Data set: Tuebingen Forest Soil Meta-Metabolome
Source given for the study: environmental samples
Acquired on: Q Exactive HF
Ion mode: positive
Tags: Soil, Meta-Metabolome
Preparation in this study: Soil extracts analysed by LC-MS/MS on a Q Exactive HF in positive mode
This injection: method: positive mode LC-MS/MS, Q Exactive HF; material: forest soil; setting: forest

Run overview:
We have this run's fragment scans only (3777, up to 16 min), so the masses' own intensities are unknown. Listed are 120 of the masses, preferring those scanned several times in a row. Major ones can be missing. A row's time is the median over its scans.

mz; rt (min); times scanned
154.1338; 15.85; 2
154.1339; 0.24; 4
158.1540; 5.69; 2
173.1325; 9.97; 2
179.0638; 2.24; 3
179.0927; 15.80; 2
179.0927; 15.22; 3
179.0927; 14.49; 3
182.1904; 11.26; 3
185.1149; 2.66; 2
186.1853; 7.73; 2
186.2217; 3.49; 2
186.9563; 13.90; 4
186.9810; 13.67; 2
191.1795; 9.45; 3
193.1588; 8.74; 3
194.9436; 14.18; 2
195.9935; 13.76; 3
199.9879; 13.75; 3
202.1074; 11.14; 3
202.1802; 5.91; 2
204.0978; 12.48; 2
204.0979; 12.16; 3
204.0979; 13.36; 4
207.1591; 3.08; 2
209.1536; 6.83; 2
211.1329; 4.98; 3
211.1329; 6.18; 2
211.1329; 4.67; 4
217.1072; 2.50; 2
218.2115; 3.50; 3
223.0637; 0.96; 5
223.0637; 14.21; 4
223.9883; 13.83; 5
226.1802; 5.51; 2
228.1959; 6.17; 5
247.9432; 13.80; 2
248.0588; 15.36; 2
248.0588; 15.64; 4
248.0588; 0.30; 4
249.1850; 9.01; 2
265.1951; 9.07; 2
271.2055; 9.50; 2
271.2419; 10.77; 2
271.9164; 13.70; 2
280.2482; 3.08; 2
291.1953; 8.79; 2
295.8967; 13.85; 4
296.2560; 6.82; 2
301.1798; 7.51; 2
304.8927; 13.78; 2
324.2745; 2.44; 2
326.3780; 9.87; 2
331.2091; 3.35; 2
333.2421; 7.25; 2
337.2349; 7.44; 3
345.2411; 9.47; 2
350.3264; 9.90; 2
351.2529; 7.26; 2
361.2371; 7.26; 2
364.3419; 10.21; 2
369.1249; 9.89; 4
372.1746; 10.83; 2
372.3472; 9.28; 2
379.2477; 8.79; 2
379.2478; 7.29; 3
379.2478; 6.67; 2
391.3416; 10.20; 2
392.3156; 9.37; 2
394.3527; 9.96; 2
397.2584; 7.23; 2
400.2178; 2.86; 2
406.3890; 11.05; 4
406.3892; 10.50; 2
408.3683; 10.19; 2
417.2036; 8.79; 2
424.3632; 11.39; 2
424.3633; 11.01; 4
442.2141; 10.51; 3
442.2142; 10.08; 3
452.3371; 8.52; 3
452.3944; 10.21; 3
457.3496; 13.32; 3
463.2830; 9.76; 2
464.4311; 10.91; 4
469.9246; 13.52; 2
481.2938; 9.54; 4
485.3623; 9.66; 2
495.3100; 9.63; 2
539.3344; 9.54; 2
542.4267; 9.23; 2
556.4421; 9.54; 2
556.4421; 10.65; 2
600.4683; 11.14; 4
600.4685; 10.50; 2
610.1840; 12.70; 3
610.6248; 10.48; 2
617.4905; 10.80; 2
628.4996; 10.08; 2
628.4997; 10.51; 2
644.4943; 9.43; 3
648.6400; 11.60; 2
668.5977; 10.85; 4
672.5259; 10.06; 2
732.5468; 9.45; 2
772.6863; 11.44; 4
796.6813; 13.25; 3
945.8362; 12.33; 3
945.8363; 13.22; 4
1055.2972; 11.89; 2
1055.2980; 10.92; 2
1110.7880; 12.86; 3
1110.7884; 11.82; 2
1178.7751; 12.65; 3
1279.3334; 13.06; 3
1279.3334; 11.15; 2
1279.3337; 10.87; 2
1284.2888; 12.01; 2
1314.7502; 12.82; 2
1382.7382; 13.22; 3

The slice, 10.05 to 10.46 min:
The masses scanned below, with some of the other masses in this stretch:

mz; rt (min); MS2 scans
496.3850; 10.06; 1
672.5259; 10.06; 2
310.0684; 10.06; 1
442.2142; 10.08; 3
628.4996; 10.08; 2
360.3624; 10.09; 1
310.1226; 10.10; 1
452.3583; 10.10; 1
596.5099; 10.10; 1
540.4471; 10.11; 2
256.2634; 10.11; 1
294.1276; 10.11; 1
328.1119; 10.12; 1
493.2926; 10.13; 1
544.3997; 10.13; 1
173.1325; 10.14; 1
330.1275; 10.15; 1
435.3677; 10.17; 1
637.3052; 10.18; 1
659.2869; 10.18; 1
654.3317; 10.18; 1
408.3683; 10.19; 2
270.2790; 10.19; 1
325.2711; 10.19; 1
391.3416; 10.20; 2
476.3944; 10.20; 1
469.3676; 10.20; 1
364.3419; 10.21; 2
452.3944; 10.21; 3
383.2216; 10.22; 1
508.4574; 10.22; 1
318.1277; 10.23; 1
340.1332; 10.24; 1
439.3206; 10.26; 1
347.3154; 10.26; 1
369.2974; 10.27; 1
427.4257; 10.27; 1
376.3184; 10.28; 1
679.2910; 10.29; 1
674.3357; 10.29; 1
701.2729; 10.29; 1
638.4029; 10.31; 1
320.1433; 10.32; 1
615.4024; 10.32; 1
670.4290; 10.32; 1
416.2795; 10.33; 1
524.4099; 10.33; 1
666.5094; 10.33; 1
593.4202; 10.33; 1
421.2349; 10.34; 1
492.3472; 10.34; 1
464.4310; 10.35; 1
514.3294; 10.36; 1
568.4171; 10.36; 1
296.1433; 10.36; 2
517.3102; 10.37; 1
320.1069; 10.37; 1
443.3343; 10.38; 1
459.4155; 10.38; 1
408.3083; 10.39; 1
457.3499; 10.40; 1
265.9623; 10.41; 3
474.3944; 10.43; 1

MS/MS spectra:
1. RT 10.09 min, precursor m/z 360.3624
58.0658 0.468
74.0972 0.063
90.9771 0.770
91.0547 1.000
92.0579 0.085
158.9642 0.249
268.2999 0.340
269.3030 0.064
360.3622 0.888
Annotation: [M]+ of C25H46N: Cetalkonium, CCCCCCCCCCCCCCCC[N+](C)(C)Cc1ccccc1, or an isomer much like it. (p = 1.00).
Fragment ions:
- 360.3622: C25H46N+ (precursor)
- 268.2999: C18H38N+ (C7H8 lost)
- 91.0547: C7H7+
- 74.0972: C4H12N+
- 58.0658: C3H8N+
Ranked candidates for C25H46N [M]+:
- 48% Cetalkonium, CCCCCCCCCCCCCCCC[N+](C)(C)Cc1ccccc1
- 52% none of these

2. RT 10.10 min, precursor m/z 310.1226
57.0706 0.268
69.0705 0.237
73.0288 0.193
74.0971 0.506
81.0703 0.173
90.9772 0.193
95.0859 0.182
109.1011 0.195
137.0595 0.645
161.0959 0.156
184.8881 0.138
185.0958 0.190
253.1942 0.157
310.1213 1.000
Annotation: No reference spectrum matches. No formula scored well. Fragments with one fitting formula: 109.1011 C8H13+, 95.0859 C7H11+, 81.0703 C6H9+, 73.0288 C3H5O2+.

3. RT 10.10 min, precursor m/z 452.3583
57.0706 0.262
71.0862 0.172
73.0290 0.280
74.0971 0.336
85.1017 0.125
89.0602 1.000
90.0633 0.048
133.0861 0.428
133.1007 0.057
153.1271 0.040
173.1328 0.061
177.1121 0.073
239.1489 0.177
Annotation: Tentative composition C23H50NO7+. (p = 0.87).
Fragment ions:
- 239.1489: C10H23O6+
- 177.1121: C8H17O4+
- 173.1328: C13H17+
- 153.1271: C10H17O+
- 133.1007: C10H13+
- 133.0861: C6H13O3+
- 89.0602: C4H9O2+
- 85.1017: C6H13+
- 73.0290: C3H5O2+
- 71.0862: C5H11+
- 57.0706: C4H9+

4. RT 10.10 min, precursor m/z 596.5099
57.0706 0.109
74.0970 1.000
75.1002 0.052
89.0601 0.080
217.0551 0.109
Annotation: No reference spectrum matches. No formula scored well. Fragments with one fitting formula: 89.0601 C4H9O2+, 74.0970 C4H12N+.

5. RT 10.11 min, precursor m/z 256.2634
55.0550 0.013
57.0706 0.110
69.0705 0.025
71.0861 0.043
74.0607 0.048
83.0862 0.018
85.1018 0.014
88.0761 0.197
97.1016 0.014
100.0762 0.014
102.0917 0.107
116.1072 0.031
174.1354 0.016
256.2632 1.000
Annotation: Likely Palmitamide, CCCCCCCCCCCCCCCC(N)=O or a close isomer (C16H33NO, [M+H]+). (p = 0.87). Likely class: Fatty Acyls.
Fragment ions:
- 256.2632: C16H34NO+ (precursor)
- 116.1072: C6H14NO+
- 102.0917: C5H12NO+
- 100.0762: C5H10NO+
- 97.1016: C7H13+
- 88.0761: C4H10NO+
- 85.1018: C6H13+
- 83.0862: C6H11+
- 74.0607: C3H8NO+
- 71.0861: C5H11+
- 69.0705: C5H9+
- 57.0706: C4H9+
- 55.0550: C4H7+

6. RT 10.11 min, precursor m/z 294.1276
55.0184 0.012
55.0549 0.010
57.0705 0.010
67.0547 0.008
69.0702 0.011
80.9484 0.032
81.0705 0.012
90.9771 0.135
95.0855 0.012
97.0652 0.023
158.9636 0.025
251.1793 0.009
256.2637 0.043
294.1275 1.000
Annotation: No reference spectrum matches. No formula scored well. Fragments with one fitting formula: 97.0652 C6H9O+, 95.0855 C7H11+, 81.0705 C6H9+, 69.0702 C5H9+, 67.0547 C5H7+, 55.0184 C3H3O+.

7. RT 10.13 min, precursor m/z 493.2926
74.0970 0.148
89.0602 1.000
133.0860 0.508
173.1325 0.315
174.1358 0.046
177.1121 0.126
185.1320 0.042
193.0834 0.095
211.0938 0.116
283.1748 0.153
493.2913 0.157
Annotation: Tentative composition C29H42NaO5+. Another ion of the same compound would help confirm this. (p = 0.58).
Fragment ions:
- 493.2913: C29H42NaO5+ (precursor)
- 211.0938: C9H16NaO4+
- 193.0834: C9H14NaO3+
- 185.1320: C14H17+
- 173.1325: C13H17+

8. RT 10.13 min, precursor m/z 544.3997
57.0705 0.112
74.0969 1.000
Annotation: Tentative composition C33H54NO5+. (p = 0.80).
Fragment ions:
- 74.0969: C4H12N+
- 57.0705: C4H9+

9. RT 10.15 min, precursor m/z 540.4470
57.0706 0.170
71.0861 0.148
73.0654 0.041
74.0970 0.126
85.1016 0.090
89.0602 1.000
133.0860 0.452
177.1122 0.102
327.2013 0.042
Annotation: Tentatively CCCCCCCCCCCCCCOCCOCCOCCOCCOCCOCCOCCO or a related isomer (C28H58O8, [M+NH4]+). (p = 0.52).
Fragment ions:
- 327.2013: C14H31O8+
- 85.1016: C6H13+
- 73.0654: C4H9O+
- 71.0861: C5H11+
- 57.0706: C4H9+
Ranked candidates for C28H58O8 [M+NH4]+:
- 36% CCCCCCCCCCCCCCOCCOCCOCCOCCOCCOCCOCCO
- 64% none of these

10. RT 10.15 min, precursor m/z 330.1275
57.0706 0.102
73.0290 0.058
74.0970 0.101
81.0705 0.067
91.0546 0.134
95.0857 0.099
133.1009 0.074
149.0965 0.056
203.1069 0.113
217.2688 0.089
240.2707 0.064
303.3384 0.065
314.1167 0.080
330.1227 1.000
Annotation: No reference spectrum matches. No formula scored well. Fragments with one fitting formula: 149.0965 C10H13O+, 95.0857 C7H11+, 91.0546 C7H7+, 81.0705 C6H9+, 74.0970 C4H12N+, 73.0290 C3H5O2+. Commonly read as 91.0546 (benzyl or tropylium), though other structures fit.

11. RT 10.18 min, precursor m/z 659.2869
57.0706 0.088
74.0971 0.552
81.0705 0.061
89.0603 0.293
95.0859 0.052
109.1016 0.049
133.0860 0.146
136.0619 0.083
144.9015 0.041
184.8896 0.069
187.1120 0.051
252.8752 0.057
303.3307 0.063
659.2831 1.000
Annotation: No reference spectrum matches. No formula scored well. Fragments with one fitting formula: 136.0619 C5H6N5+, 133.0860 C6H13O3+, 109.1016 C8H13+, 95.0859 C7H11+, 89.0603 C4H9O2+, 81.0705 C6H9+. Commonly read as 136.0619 (protonated adenine), 133.0860 (polyethylene glycol unit), 89.0603 (polyethylene glycol unit), though other structures fit.

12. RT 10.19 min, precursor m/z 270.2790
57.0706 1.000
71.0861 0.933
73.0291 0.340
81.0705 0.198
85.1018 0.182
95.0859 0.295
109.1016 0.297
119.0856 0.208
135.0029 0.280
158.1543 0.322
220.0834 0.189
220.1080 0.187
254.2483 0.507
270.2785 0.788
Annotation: Composition C17H36NO+; not identified further. (p = 0.91).
Fragment ions:
- 270.2785: C17H36NO+ (precursor)
- 254.2483: C16H32NO+ (CH4 lost)
- 158.1543: C9H20NO+
- 109.1016: C8H13+
- 95.0859: C7H11+
- 85.1018: C6H13+
- 81.0705: C6H9+
- 71.0861: C5H11+
- 57.0706: C4H9+

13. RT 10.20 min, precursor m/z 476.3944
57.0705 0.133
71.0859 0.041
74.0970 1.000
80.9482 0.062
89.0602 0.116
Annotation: Composition C26H54NO6+; not identified further. Another ion of the same compound would help confirm this. (p = 0.95).
Fragment ions:
- 74.0970: C4H12N+
- 71.0859: C5H11+
- 57.0705: C4H9+

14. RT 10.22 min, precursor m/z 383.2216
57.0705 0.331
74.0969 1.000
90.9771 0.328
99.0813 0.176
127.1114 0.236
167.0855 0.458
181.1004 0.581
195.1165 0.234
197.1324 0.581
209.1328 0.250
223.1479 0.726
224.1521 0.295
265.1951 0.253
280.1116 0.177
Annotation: Tentative composition C24H31O4+. (p = 0.90).
Fragment ions:
- 265.1951: C20H25+
- 223.1479: C17H19+
- 209.1328: C16H17+
- 197.1324: C15H17+
- 195.1165: C15H15+
- 167.0855: C13H11+
- 127.1114: C8H15O+
- 99.0813: C6H11O+
- 57.0705: C4H9+

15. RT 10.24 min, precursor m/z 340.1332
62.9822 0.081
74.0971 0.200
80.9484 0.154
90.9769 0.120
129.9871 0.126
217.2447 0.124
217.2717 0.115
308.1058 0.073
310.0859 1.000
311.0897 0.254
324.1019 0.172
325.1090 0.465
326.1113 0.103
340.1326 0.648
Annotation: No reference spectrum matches. No formula scored well.

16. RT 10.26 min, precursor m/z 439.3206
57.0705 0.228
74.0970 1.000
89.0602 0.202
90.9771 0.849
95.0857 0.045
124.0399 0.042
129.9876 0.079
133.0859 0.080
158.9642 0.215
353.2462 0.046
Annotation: Tentative composition C29H43O3+. Another ion of the same compound would help confirm this. Much of the strong signal is not assigned to this ion.

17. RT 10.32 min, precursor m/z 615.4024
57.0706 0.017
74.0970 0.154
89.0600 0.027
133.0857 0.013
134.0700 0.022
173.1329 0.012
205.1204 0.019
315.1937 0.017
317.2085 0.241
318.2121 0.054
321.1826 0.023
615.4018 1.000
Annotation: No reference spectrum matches. No formula scored well. Fragments with one fitting formula: 89.0600 C4H9O2+, 74.0970 C4H12N+.

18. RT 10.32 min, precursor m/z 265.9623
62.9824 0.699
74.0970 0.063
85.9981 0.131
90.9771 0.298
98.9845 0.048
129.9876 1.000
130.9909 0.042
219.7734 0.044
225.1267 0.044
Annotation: Reads as inorganic or metal-containing ion. (p = 0.80)

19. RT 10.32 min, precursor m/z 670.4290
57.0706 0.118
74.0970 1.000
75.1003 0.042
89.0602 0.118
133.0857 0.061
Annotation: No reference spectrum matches. No formula scored well. Fragments with one fitting formula: 89.0602 C4H9O2+, 74.0970 C4H12N+.

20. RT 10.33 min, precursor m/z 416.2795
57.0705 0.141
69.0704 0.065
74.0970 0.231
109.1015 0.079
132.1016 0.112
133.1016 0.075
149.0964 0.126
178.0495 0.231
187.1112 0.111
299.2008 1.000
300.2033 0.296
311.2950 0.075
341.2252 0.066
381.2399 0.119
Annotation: Composition C25H38NO4+; not identified further. (p = 0.91).
Fragment ions:
- 299.2008: C20H27O2+
- 187.1112: C13H15O+
- 178.0495: C9H8NO3+
- 149.0964: C10H13O+
- 133.1016: C10H13+
- 109.1015: C8H13+
- 69.0704: C5H9+
- 57.0705: C4H9+

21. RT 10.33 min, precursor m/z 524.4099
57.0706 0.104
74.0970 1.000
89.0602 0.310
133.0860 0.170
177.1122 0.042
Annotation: Tentative composition C34H54NO3+. (p = 0.86).
Fragment ions:
- 57.0706: C4H9+

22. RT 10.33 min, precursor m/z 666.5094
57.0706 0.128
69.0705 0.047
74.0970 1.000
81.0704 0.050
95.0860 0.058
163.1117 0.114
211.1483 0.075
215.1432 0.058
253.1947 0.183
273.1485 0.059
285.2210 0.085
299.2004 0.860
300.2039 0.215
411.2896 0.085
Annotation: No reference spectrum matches. No formula scored well. Fragments with one fitting formula: 163.1117 C11H15O+, 95.0860 C7H11+, 74.0970 C4H12N+.

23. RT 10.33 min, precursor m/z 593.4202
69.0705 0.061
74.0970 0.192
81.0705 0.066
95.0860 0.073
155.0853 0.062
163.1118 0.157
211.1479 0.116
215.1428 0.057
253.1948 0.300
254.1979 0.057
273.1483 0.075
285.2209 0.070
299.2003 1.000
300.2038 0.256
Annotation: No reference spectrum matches. No formula scored well. Fragments with one fitting formula: 163.1118 C11H15O+, 95.0860 C7H11+, 81.0705 C6H9+, 74.0970 C4H12N+, 69.0705 C5H9+.

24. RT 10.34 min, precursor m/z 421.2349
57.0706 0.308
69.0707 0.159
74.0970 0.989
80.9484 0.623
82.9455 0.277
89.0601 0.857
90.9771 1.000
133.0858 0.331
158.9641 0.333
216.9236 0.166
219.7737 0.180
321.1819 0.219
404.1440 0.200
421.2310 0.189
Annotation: Tentative composition C25H34NaO4+. Another ion of the same compound would help confirm this. Much of the strong signal is not assigned to this ion.

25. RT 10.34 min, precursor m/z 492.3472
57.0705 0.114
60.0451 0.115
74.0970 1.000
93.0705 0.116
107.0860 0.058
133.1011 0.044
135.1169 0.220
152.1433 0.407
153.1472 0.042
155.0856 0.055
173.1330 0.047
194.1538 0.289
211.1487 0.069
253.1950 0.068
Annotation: Tentative composition C32H46NO3+. Another ion of the same compound would help confirm this. (p = 0.55).
Fragment ions:
- 253.1950: C19H25+
- 211.1487: C16H19+
- 194.1538: C12H20NO+
- 173.1330: C13H17+
- 155.0856: C12H11+
- 152.1433: C10H18N+
- 135.1169: C10H15+
- 133.1011: C10H13+
- 107.0860: C8H11+
- 93.0705: C7H9+
- 74.0970: C4H12N+
- 60.0451: C2H6NO+
- 57.0705: C4H9+

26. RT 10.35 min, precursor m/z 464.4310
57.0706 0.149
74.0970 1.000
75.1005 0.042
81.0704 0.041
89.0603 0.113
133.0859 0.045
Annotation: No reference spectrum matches. No formula scored well. Fragments with one fitting formula: 89.0603 C4H9O2+, 74.0970 C4H12N+.

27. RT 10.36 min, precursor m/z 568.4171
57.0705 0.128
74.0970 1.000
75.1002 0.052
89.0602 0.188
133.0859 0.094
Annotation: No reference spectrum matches. No formula scored well. Fragments with one fitting formula: 133.0859 C6H13O3+, 89.0602 C4H9O2+, 74.0970 C4H12N+. Commonly read as 89.0602 (polyethylene glycol unit), though other structures fit.

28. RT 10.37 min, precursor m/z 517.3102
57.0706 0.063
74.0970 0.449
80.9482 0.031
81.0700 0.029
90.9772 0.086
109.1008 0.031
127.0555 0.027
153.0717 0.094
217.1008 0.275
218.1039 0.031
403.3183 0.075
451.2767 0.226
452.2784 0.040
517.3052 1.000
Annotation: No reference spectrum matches. No formula scored well. Fragments with one fitting formula: 81.0700 C6H9+, 74.0970 C4H12N+.

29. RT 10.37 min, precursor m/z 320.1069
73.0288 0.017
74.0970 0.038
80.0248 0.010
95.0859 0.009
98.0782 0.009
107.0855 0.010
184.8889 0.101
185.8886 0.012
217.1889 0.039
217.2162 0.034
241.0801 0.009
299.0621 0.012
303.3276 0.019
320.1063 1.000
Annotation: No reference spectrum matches. No formula scored well. Fragments with one fitting formula: 107.0855 C8H11+, 95.0859 C7H11+, 80.0248 C3H2N3+, 74.0970 C4H12N+, 73.0288 C3H5O2+.

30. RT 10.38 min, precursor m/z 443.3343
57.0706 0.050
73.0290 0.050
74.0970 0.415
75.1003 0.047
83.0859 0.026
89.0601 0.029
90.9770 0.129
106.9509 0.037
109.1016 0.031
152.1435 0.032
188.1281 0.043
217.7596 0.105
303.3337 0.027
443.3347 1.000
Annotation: Tentative composition C23H48NaO6+. A better scan would help confirm this.

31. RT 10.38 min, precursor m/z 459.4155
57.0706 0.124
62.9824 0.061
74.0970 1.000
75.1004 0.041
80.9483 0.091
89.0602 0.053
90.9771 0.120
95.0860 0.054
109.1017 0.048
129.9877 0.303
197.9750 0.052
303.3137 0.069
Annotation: Tentative composition C26H55N2O4+. (p = 0.51).
Fragment ions:
- 109.1017: C8H13+
- 95.0860: C7H11+
- 74.0970: C4H12N+
- 57.0706: C4H9+

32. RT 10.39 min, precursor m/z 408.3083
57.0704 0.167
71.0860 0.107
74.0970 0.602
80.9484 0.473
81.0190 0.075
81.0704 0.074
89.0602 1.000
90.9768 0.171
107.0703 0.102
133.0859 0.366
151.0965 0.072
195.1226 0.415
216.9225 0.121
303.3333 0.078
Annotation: C22H43NNaO4+; most likely C22H43NO4 as [M+Na]+. No structure assigned. (p = 0.71).
Fragment ions:
- 151.0965: C6H15O4+
- 107.0703: C4H11O3+
- 81.0704: C6H9+
- 74.0970: C4H12N+
- 71.0860: C5H11+
- 57.0704: C4H9+

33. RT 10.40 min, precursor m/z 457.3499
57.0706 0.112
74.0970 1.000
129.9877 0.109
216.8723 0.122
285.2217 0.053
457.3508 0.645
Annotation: Composition C24H50NaO6+; not identified further. Another ion of the same compound would help confirm this. Much of the strong signal is not assigned to this ion.

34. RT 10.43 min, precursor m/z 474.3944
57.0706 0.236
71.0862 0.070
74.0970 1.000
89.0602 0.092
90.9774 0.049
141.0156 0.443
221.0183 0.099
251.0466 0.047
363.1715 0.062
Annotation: C30H52NO3+; most likely C30H51NO3 as [M+H]+. No structure assigned. (p = 0.73).
Fragment ions:
- 74.0970: C4H12N+
- 71.0862: C5H11+
- 57.0706: C4H9+

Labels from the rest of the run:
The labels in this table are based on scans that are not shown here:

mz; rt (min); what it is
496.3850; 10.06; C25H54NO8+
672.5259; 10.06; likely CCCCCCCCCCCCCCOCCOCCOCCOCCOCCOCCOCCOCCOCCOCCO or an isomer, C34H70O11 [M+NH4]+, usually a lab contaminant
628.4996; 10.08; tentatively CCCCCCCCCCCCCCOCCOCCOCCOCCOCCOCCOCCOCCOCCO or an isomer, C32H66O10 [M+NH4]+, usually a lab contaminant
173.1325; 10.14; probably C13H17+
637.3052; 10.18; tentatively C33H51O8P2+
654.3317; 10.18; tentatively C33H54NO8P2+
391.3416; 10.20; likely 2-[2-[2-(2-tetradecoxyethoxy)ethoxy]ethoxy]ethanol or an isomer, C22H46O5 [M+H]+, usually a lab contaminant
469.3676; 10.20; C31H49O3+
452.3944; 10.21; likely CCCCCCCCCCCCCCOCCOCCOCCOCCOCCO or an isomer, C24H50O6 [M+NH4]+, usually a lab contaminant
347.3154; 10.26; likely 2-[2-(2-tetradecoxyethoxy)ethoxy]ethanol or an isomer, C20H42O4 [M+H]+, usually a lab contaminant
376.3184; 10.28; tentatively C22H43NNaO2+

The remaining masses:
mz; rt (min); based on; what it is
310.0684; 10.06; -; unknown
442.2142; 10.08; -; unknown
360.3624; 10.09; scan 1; Cetalkonium or an isomer, C25H46N [M]+, usually a lab contaminant
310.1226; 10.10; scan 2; unknown
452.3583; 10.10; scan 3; tentatively C23H50NO7+
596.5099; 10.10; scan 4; unknown
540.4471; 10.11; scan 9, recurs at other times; tentatively CCCCCCCCCCCCCCOCCOCCOCCOCCOCCOCCOCCO or an isomer, C28H58O8 [M+NH4]+, usually a lab contaminant (perhaps background, or a peak's tail)
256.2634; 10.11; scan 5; likely Palmitamide or an isomer, C16H33NO [M+H]+, usually a lab contaminant
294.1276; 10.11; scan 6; unknown
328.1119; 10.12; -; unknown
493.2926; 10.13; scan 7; tentatively C29H42NaO5+
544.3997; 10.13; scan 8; tentatively C33H54NO5+
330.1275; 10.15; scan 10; unknown
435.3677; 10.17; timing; probably [M+H]+ of the molecule that gives 452.3944 (likely CCCCCCCCCCCCCCOCCOCCOCCOCCOCCO or an isomer), usually a lab contaminant
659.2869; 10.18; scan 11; unknown
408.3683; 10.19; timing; probably [M+NH4]+ of the molecule that gives 391.3416 (C22H46O5), usually a lab contaminant
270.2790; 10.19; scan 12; C17H36NO+
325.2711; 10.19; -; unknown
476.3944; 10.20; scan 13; probably C26H54NO6+
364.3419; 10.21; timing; probably [M+NH4]+ of the molecule that gives 347.3154 (likely 2-[2-(2-tetradecoxyethoxy)ethoxy]ethanol or an isomer), usually a lab contaminant
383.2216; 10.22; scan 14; tentatively C24H31O4+
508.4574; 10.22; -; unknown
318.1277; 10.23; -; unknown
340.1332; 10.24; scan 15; unknown
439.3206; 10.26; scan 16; tentatively C29H43O3+ (the spectrum may be mixed)
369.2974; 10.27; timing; probably [M+Na]+ of the molecule that gives 347.3154 (likely 2-[2-(2-tetradecoxyethoxy)ethoxy]ethanol or an isomer), usually a lab contaminant
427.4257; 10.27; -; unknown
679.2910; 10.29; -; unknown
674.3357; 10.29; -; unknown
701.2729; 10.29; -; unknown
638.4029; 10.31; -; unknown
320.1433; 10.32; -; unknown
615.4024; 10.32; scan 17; unknown
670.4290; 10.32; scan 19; unknown
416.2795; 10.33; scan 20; C25H38NO4+
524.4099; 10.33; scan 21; tentatively C34H54NO3+
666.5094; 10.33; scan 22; unknown
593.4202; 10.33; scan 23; unknown
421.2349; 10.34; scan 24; tentatively C25H34NaO4+ (the spectrum may be mixed)
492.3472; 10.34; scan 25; tentatively C32H46NO3+
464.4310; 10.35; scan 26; unknown
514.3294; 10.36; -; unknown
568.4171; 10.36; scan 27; unknown
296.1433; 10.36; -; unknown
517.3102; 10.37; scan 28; unknown
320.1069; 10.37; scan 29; unknown
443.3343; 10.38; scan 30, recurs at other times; tentatively C23H48NaO6+ (perhaps background, or a peak's tail)
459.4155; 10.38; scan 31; tentatively C26H55N2O4+
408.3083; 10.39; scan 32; probably C22H43NO4 [M+Na]+
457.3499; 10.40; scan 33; probably C24H50NaO6+ (the spectrum may be mixed)
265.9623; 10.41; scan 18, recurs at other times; probably an inorganic or metal-containing ion (perhaps background, or a peak's tail)
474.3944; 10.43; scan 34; probably C30H51NO3 [M+H]+

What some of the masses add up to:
- At 10.20 min, 2 masses probably come from one molecule, likely 2-[2-[2-(2-tetradecoxyethoxy)ethoxy]ethoxy]ethanol or an isomer (C22H46O5), usually a lab contaminant: 391.3416 [M+H]+ and 408.3683 [M+NH4]+.
- At 10.21 min, 2 masses probably come from one molecule, likely CCCCCCCCCCCCCCOCCOCCOCCOCCOCCO or an isomer (C24H50O6), usually a lab contaminant: 452.3944 [M+NH4]+ and 435.3677 [M+H]+.
- At 10.26 min, 3 masses probably come from one molecule, likely 2-[2-(2-tetradecoxyethoxy)ethoxy]ethanol or an isomer (C20H42O4), usually a lab contaminant: 347.3154 [M+H]+, 369.2974 [M+Na]+ and 364.3419 [M+NH4]+.